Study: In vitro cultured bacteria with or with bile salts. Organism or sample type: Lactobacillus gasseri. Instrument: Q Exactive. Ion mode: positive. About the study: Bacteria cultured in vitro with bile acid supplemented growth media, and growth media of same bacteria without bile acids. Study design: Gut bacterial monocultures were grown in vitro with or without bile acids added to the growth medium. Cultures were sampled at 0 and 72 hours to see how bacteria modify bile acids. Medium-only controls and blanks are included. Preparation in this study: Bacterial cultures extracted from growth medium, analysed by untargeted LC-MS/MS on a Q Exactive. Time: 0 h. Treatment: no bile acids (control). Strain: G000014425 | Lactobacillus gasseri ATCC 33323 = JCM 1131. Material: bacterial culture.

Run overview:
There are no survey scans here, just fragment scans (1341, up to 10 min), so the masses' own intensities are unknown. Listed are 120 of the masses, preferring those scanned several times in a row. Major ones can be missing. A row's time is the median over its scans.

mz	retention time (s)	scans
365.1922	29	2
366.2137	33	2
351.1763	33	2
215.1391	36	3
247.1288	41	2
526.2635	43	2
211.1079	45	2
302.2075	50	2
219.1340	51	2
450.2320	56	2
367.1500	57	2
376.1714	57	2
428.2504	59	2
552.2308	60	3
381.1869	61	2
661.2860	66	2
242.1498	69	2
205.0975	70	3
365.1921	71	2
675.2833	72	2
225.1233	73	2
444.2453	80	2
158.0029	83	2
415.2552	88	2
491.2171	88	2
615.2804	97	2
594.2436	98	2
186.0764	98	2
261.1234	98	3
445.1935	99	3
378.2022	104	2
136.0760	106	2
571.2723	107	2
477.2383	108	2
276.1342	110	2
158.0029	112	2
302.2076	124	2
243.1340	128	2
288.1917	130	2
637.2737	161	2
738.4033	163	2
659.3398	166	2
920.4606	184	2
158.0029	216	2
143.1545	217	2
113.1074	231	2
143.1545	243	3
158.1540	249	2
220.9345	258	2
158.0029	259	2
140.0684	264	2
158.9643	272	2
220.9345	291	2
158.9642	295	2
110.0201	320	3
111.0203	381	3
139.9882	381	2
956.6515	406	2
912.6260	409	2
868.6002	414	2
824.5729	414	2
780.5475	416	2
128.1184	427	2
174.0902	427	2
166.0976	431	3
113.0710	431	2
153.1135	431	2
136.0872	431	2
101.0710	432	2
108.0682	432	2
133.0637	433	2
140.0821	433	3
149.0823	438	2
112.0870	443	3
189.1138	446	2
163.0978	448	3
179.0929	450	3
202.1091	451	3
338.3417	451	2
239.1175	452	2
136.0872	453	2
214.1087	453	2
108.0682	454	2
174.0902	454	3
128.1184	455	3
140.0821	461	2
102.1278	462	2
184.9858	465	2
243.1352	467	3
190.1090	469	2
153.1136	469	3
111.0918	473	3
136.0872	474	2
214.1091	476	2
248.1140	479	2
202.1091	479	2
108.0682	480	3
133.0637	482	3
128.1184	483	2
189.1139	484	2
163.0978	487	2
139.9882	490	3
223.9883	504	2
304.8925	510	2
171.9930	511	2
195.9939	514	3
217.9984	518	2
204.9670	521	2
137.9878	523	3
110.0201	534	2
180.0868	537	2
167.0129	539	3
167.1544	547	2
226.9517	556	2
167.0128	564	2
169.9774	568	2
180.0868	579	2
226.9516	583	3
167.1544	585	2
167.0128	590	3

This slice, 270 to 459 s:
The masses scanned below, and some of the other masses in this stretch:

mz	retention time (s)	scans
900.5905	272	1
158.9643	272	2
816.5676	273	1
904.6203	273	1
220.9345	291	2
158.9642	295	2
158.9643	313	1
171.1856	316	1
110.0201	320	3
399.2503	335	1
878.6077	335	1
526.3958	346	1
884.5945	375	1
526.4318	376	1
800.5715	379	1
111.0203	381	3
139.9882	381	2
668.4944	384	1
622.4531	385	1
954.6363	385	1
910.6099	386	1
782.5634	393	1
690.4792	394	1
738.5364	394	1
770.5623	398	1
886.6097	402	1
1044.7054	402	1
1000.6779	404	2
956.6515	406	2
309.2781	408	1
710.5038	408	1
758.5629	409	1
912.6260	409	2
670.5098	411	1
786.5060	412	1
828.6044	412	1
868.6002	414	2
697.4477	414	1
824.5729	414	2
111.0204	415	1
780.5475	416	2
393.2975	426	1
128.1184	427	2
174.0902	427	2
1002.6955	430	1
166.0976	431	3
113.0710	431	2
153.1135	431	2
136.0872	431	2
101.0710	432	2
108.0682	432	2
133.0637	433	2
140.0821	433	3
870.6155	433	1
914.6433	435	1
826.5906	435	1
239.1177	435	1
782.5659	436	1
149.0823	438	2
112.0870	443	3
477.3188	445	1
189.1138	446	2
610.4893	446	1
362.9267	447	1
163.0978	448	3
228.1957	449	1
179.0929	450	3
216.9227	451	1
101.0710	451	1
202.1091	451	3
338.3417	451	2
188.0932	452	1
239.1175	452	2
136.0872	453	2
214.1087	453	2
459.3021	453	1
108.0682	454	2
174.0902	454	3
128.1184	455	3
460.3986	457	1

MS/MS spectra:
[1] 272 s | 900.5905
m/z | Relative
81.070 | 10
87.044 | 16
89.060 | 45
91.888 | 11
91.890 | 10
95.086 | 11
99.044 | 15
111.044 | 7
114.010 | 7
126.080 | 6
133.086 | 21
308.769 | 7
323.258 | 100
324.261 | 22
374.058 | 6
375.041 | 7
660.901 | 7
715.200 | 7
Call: Fragments with one fitting formula: 133.086 C6H13O3+, 111.044 C6H7O2+, 99.044 C5H7O2+, 95.086 C7H11+, 89.060 C4H9O2+, 87.044 C4H7O2+, 81.070 C6H9+. Often a marker: 133.086 (polyethylene glycol unit), 89.060 (polyethylene glycol unit); isomers are possible.

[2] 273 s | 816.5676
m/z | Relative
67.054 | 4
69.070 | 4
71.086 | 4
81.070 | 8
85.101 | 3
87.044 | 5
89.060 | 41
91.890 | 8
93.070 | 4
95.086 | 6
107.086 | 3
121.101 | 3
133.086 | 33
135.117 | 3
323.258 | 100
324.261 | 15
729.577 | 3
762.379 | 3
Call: Tentative composition C40H82NO15+. This spectrum alone may not be enough to confirm it. Confidence 0.60.
Peak formulas, by exact mass:
- 67.054 C5H7+
- 81.070 C6H9+
- 87.044 C4H7O2+
- 89.060 C4H9O2+
- 93.070 C7H9+
- 95.086 C7H11+
- 133.086 C6H13O3+
- 323.258 C20H35O3+
Candidates for C40H78O15 [M+NH4]+, with the chance of each:
- 23% CCCCCCCC(=O)OCCOCCOCCOCCOCCOCCOCCOCCOCCOCCOCCOCCOC(=O)CCCCCCC
- 6% CCCCCCCCCC(=O)OCCOCCOCCOCCOCCOCCOCCOCCOCCOCCOCCOCCOC(=O)CCCCC
- 6% CCCCC(CC)C(=O)OCCOCCOCCOCCOCCOCCOCCOCCOCCOCCOCCOCCOC(=O)C(CC)CCCC
- 5% CCCCCCCC(=O)OCCOCCOCCOCCOCCOCCOCCOCCOCCOCCOCCOCCOC(=O)C(CC)CCCC
- 60% other

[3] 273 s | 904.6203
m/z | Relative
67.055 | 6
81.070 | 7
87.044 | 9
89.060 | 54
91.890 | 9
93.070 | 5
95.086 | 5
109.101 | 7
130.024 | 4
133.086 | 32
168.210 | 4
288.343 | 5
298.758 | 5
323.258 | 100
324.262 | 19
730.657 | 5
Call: Fragments with one fitting formula: 133.086 C6H13O3+, 109.101 C8H13+, 89.060 C4H9O2+, 87.044 C4H7O2+, 81.070 C6H9+, 67.055 C5H7+. Often a marker: 133.086 (polyethylene glycol unit), 89.060 (polyethylene glycol unit); isomers are possible.

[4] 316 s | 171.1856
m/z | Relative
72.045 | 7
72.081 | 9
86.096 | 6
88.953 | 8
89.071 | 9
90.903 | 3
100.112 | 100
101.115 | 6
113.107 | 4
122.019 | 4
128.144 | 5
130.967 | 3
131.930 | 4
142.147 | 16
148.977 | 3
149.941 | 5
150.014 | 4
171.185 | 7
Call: Likely formula C10H22N2 ([M+H]+, ion C10H23N2+). Confidence 0.87.
Peak formulas, by exact mass:
- 72.081 C4H10N+ (loss of C6H13N)
- 86.096 C5H12N+ (loss of C5H11N)
- 100.112 C6H14N+ (loss of C4H9N)
- 128.144 C8H18N+ (loss of C2H5N)
- 171.185 C10H23N2+ precursor
Candidates for C10H22N2 [M+H]+, with the chance of each:
- 17% N,N,N',N'-tetraethylethene-1,2-diamine, CCN(C=CN(CC)CC)CC
- 83% other

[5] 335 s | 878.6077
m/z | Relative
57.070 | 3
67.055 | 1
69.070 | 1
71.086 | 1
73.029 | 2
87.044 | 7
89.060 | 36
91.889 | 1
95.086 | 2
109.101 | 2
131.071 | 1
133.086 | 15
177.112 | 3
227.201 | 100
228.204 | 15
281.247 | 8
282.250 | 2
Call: [M+NH4]+ of C42H84O17; probably CCCCCCCCCCCC(=O)OCCOCCOCCOCCOCCOCCOCCOCCOCCOCCOCCOCCOCCOCCOCCO or a near isomer. Confidence 0.74. Likely class: Fatty Acyls.
Peak formulas, by exact mass:
- 87.044 C4H7O2+
- 89.060 C4H9O2+
- 133.086 C6H13O3+
- 227.201 C14H27O2+
- 281.247 C18H33O2+

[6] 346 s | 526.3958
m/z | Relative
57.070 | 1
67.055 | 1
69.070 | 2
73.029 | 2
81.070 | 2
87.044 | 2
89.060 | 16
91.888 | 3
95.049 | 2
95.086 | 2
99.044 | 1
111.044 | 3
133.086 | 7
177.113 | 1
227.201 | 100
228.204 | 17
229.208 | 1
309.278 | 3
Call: [M+NH4]+ of C26H52O9; a weak lead is CCCCCCCCCCCC(=O)OCCOCCOCCOCCOCCOCCOCCO or something close to it. Confidence 0.67.
Peak formulas, by exact mass:
- 89.060 C4H9O2+
- 133.086 C6H13O3+
- 227.201 C14H27O2+

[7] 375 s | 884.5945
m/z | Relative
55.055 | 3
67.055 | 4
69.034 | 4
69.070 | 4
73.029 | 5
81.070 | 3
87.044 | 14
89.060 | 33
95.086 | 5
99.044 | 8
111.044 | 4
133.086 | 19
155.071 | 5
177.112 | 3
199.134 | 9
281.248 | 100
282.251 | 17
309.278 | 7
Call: Fragments with one fitting formula: 155.071 C8H11O3+, 133.086 C6H13O3+, 99.044 C5H7O2+, 89.060 C4H9O2+, 87.044 C4H7O2+, 73.029 C3H5O2+. Often a marker: 133.086 (polyethylene glycol unit), 89.060 (polyethylene glycol unit); isomers are possible.

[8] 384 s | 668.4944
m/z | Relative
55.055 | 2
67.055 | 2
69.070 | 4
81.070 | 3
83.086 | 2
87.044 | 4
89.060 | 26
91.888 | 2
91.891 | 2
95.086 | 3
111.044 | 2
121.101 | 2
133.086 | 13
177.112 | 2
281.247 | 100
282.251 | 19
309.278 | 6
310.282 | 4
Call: Likely formula C34H66O11 ([M+NH4]+, ion C34H70NO11+). Confidence 0.76.
Peak formulas, by exact mass:
- 87.044 C4H7O2+
- 89.060 C4H9O2+
- 133.086 C6H13O3+
- 281.247 C18H33O2+
- 309.278 C20H37O2+
Candidates for C34H66O11 [M+NH4]+, with the chance of each:
- 20% CCCCCCC=CCCCCCCCC(=O)OCCOCCOCCOCCOCCOCCOCCOCCOCCO (in silico)
- 80% other

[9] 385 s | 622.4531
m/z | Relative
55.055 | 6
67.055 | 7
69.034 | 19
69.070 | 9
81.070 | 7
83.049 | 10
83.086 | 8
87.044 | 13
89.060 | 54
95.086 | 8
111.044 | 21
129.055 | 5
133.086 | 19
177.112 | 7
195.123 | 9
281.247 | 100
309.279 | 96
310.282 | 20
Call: Candidate ion formulas, none certain: C32H64NO10+, score 0.78. The first would be C32H60O10 as [M+NH4]+. If C32H64NO10+: peaks explained: 309.279 C20H37O2+, 281.247 C18H33O2+, 195.123 C8H19O5+, 177.112 C8H17O4+, 133.086 C6H13O3+, 129.055 C6H9O3+, 111.044 C6H7O2+, 95.086 C7H11+, 89.060 C4H9O2+, 87.044 C4H7O2+, 83.086 C6H11+, 83.049 C5H7O+, 81.070 C6H9+, 69.070 C5H9+, 69.034 C4H5O+, 67.055 C5H7+, 55.055 C4H7+.

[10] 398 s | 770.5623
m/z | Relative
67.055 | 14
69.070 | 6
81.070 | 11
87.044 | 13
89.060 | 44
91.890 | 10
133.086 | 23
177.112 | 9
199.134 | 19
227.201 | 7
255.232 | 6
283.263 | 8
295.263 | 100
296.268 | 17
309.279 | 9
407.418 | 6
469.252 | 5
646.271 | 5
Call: Fragments with one fitting formula: 133.086 C6H13O3+, 89.060 C4H9O2+, 87.044 C4H7O2+, 81.070 C6H9+, 69.070 C5H9+, 67.055 C5H7+. Often a marker: 133.086 (polyethylene glycol unit), 89.060 (polyethylene glycol unit); isomers are possible.

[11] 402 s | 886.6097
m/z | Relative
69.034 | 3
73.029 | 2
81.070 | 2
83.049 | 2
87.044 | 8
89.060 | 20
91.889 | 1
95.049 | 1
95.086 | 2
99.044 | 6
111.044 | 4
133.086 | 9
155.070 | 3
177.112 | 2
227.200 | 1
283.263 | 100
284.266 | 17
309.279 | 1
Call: Fragments with one fitting formula: 133.086 C6H13O3+, 99.044 C5H7O2+, 89.060 C4H9O2+, 87.044 C4H7O2+. Often a marker: 89.060 (polyethylene glycol unit); isomers are possible.

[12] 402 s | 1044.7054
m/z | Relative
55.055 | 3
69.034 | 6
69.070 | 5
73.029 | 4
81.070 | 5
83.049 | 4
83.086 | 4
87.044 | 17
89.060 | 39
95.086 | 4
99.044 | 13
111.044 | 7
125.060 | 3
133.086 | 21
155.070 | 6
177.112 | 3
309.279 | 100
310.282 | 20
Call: Tentative composition C52H102NO19+. Confidence 0.56.
Peak formulas, by exact mass:
- 69.034 C4H5O+
- 69.070 C5H9+
- 81.070 C6H9+
- 83.086 C6H11+
- 87.044 C4H7O2+
- 89.060 C4H9O2+
- 95.086 C7H11+
- 99.044 C5H7O2+
- 111.044 C6H7O2+
- 133.086 C6H13O3+
- 155.070 C8H11O3+
- 309.279 C20H37O2+

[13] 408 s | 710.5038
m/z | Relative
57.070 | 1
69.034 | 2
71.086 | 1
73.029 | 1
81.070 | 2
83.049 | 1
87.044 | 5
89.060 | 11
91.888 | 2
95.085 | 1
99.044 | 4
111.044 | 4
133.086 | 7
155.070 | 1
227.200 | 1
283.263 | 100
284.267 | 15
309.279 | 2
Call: Fragments with one fitting formula: 133.086 C6H13O3+, 89.060 C4H9O2+. Candidate ion formulas, none certain: C40H74NO5P2+, score 0.12; C36H72NO12+, score 0.10.

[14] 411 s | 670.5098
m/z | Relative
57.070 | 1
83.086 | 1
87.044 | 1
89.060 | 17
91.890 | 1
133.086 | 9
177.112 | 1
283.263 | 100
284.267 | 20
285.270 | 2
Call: [M+NH4]+ of C34H68O11; probably CCCCCCCCCCCCCCCC(=O)OCCOCCOCCOCCOCCOCCOCCOCCOCCO or a near isomer. Confidence 0.71. Likely class: Fatty Acyls.
Peak formulas, by exact mass:
- 89.060 C4H9O2+
- 133.086 C6H13O3+
- 283.263 C18H35O2+

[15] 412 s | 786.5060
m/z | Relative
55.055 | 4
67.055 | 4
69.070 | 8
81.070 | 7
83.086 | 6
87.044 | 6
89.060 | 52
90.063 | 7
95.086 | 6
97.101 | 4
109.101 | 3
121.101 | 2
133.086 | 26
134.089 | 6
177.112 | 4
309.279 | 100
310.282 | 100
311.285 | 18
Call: Fragments with one fitting formula: 133.086 C6H13O3+, 95.086 C7H11+, 89.060 C4H9O2+, 87.044 C4H7O2+, 83.086 C6H11+, 81.070 C6H9+, 69.070 C5H9+. Often a marker: 133.086 (polyethylene glycol unit), 89.060 (polyethylene glycol unit); isomers are possible.

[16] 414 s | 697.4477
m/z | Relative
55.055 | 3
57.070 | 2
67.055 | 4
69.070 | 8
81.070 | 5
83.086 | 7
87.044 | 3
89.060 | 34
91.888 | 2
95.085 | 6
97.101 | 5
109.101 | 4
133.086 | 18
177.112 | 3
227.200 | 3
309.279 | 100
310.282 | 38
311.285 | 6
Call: Appears at about the same time as scan 14, and the two masses fit one molecule, C34H68O11, as [M+NH4]+ there and [M+2Na-H]+ here. Going by this scan only: Fragments with one fitting formula: 133.086 C6H13O3+, 95.085 C7H11+, 89.060 C4H9O2+, 83.086 C6H11+, 81.070 C6H9+, 69.070 C5H9+. Often a marker: 133.086 (polyethylene glycol unit), 89.060 (polyethylene glycol unit); isomers are possible.

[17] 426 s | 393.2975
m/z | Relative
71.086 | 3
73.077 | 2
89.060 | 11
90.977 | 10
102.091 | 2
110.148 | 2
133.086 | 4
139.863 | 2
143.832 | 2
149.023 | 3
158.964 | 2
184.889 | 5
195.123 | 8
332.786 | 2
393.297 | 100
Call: Tentative composition C22H42NaO4+. This spectrum alone may not be enough to confirm it.

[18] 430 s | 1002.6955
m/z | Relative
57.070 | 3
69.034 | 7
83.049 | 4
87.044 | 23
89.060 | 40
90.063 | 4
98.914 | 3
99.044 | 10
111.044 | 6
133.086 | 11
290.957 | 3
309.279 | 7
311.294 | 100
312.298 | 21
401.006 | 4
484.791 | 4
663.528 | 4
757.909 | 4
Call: Fragments with one fitting formula: 133.086 C6H13O3+, 111.044 C6H7O2+, 99.044 C5H7O2+, 89.060 C4H9O2+, 87.044 C4H7O2+, 69.034 C4H5O+. Often a marker: 89.060 (polyethylene glycol unit); isomers are possible.

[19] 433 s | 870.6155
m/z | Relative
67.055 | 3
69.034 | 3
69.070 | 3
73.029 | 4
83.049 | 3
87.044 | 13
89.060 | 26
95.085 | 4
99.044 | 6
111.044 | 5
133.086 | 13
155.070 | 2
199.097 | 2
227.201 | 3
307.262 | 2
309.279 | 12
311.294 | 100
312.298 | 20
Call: Fragments with one fitting formula: 133.086 C6H13O3+, 111.044 C6H7O2+, 99.044 C5H7O2+, 89.060 C4H9O2+, 87.044 C4H7O2+. Often a marker: 89.060 (polyethylene glycol unit); isomers are possible.

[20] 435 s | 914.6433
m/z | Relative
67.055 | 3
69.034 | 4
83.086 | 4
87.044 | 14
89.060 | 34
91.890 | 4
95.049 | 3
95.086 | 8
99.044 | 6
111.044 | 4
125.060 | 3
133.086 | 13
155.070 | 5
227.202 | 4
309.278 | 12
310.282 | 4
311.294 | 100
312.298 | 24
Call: Fragments with one fitting formula: 133.086 C6H13O3+, 99.044 C5H7O2+, 95.086 C7H11+, 89.060 C4H9O2+, 87.044 C4H7O2+. Often a marker: 89.060 (polyethylene glycol unit); isomers are possible.

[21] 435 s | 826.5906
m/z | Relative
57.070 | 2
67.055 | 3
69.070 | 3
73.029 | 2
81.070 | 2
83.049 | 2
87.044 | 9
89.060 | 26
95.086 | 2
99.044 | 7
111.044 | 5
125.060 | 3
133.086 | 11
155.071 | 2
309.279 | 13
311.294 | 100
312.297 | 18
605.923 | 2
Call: Fragments with one fitting formula: 133.086 C6H13O3+, 99.044 C5H7O2+, 89.060 C4H9O2+, 87.044 C4H7O2+. Often a marker: 89.060 (polyethylene glycol unit); isomers are possible.

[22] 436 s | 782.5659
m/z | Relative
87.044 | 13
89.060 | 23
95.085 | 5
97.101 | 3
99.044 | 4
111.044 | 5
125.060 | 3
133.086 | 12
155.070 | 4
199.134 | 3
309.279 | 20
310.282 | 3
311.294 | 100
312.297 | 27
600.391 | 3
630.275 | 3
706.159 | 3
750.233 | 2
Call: Fragments with one fitting formula: 133.086 C6H13O3+, 111.044 C6H7O2+, 89.060 C4H9O2+, 87.044 C4H7O2+. Often a marker: 89.060 (polyethylene glycol unit); isomers are possible.

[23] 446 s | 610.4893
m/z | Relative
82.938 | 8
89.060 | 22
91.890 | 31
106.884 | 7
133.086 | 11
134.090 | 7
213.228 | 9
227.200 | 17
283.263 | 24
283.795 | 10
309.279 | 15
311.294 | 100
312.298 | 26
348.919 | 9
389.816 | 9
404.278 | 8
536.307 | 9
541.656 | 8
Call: [M+NH4]+ of C32H64O9; a weak lead is CCCCCCCCCCCCCCCCCC(=O)OCCOCCOCCOCCOCCOCCOCCO or something close to it. Confidence 0.53. Likely class: Fatty Acyls. This scan alone may not settle the call.
Peak formulas, by exact mass:
- 227.200 C14H27O2+
- 283.263 C18H35O2+
- 309.279 C20H37O2+
- 311.294 C20H39O2+

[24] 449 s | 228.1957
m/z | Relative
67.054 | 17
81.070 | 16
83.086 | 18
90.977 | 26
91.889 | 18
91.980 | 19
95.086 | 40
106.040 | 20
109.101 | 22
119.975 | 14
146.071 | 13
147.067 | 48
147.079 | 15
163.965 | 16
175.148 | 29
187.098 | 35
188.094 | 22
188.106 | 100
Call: Tentative composition C13H26NO2+. Some main peaks are unassigned, so the spectrum may be mixed.

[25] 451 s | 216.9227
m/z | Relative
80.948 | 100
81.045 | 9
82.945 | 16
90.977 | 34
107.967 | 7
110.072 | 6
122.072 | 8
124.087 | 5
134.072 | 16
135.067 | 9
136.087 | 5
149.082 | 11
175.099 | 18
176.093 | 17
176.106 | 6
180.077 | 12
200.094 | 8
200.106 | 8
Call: Likely salt cluster ion: C2O2ClF3Na3+. This scan alone may not settle the call. Confidence 0.92.

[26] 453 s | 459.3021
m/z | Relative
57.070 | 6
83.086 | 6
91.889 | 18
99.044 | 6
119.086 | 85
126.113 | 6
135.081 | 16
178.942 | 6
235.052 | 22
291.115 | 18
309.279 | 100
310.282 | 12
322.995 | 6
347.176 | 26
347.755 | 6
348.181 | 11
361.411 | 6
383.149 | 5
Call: Tentative composition C28H44O3P+. This scan alone may not settle the call.

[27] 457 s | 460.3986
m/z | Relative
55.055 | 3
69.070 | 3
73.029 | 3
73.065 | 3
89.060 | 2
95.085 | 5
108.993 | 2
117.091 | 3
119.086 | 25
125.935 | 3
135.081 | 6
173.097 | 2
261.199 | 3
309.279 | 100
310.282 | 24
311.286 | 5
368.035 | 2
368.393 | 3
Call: Likely formula C26H50O5 ([M+NH4]+, ion C26H54NO5+). Some main peaks are unassigned, so the spectrum may be mixed.

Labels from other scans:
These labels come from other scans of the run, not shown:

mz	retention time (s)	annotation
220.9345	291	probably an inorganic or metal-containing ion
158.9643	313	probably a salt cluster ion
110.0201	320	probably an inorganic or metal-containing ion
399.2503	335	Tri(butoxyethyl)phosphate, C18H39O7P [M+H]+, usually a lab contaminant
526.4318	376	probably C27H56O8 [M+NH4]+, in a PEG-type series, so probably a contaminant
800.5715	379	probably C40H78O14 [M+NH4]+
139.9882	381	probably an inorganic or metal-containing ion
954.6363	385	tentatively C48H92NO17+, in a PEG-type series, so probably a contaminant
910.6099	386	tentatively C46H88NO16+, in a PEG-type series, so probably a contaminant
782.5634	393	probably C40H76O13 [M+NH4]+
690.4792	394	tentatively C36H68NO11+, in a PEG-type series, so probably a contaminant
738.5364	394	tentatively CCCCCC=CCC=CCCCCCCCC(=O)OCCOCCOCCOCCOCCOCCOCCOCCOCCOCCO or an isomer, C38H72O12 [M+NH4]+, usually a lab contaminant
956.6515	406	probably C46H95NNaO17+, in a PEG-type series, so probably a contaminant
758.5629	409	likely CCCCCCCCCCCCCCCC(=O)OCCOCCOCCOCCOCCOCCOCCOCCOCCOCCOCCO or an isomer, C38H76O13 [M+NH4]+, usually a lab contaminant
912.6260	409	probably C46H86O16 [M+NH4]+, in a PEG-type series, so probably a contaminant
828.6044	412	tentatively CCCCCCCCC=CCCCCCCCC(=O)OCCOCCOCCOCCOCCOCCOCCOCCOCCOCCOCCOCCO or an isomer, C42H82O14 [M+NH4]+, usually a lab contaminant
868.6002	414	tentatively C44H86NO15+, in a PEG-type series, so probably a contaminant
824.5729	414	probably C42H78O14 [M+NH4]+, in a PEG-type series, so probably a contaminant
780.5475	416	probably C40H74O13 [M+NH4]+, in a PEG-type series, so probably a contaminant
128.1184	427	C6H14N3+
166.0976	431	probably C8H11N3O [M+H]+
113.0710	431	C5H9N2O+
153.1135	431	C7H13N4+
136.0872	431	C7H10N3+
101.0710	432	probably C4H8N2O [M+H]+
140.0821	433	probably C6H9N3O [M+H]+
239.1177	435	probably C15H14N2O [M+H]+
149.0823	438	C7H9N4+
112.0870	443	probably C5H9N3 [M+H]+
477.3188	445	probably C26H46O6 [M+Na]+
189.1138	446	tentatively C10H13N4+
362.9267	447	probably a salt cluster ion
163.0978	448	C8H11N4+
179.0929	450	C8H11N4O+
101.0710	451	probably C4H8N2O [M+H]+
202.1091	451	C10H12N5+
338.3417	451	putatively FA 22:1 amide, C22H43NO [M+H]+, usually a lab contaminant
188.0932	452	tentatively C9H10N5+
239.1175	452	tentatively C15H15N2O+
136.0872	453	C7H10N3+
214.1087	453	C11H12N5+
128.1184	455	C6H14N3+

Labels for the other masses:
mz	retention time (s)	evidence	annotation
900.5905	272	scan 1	unlabelled
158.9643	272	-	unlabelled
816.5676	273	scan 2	tentatively C40H82NO15+
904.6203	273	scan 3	unlabelled
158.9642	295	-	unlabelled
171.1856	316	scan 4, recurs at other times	probably C10H22N2 [M+H]+ (perhaps background, or a peak's tail)
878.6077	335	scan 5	likely CCCCCCCCCCCC(=O)OCCOCCOCCOCCOCCOCCOCCOCCOCCOCCOCCOCCOCCOCCOCCO or an isomer, C42H84O17 [M+NH4]+, usually a lab contaminant
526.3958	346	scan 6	tentatively CCCCCCCCCCCC(=O)OCCOCCOCCOCCOCCOCCOCCO or an isomer, C26H52O9 [M+NH4]+, usually a lab contaminant
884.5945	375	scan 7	unlabelled
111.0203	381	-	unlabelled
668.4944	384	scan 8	probably C34H66O11 [M+NH4]+
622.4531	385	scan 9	unlabelled
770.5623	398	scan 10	unlabelled
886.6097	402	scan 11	unlabelled
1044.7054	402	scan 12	tentatively C52H102NO19+, in a PEG-type series, so probably a contaminant
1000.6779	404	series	probably an ethoxylated polymer, one of a series 44.026 Da apart in neutral mass
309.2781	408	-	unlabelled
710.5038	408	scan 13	unlabelled
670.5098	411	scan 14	likely CCCCCCCCCCCCCCCC(=O)OCCOCCOCCOCCOCCOCCOCCOCCOCCO or an isomer, C34H68O11 [M+NH4]+, usually a lab contaminant
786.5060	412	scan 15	unlabelled
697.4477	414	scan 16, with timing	probably [M+2Na-H]+ of the molecule that gives 670.5098 (C34H68O11), usually a lab contaminant
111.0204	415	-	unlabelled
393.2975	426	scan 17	tentatively C22H42NaO4+
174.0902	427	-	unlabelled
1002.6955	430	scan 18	unlabelled
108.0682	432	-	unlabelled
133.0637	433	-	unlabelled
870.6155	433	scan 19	unlabelled
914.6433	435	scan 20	unlabelled
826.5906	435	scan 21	unlabelled
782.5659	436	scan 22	unlabelled
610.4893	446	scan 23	tentatively CCCCCCCCCCCCCCCCCC(=O)OCCOCCOCCOCCOCCOCCOCCO or an isomer, C32H64O9 [M+NH4]+, usually a lab contaminant
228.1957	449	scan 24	tentatively C13H26NO2+ (the spectrum may be mixed)
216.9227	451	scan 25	probably a salt cluster ion
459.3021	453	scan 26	tentatively C28H44O3P+
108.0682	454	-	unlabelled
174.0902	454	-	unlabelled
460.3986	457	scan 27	probably C26H50O5 [M+NH4]+ (the spectrum may be mixed)

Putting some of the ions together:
- At 411 s, 2 masses probably come from one molecule, likely CCCCCCCCCCCCCCCC(=O)OCCOCCOCCOCCOCCOCCOCCOCCOCCO or an isomer (C34H68O11), usually a lab contaminant: 670.5098 [M+NH4]+ and 697.4477 [M+2Na-H]+.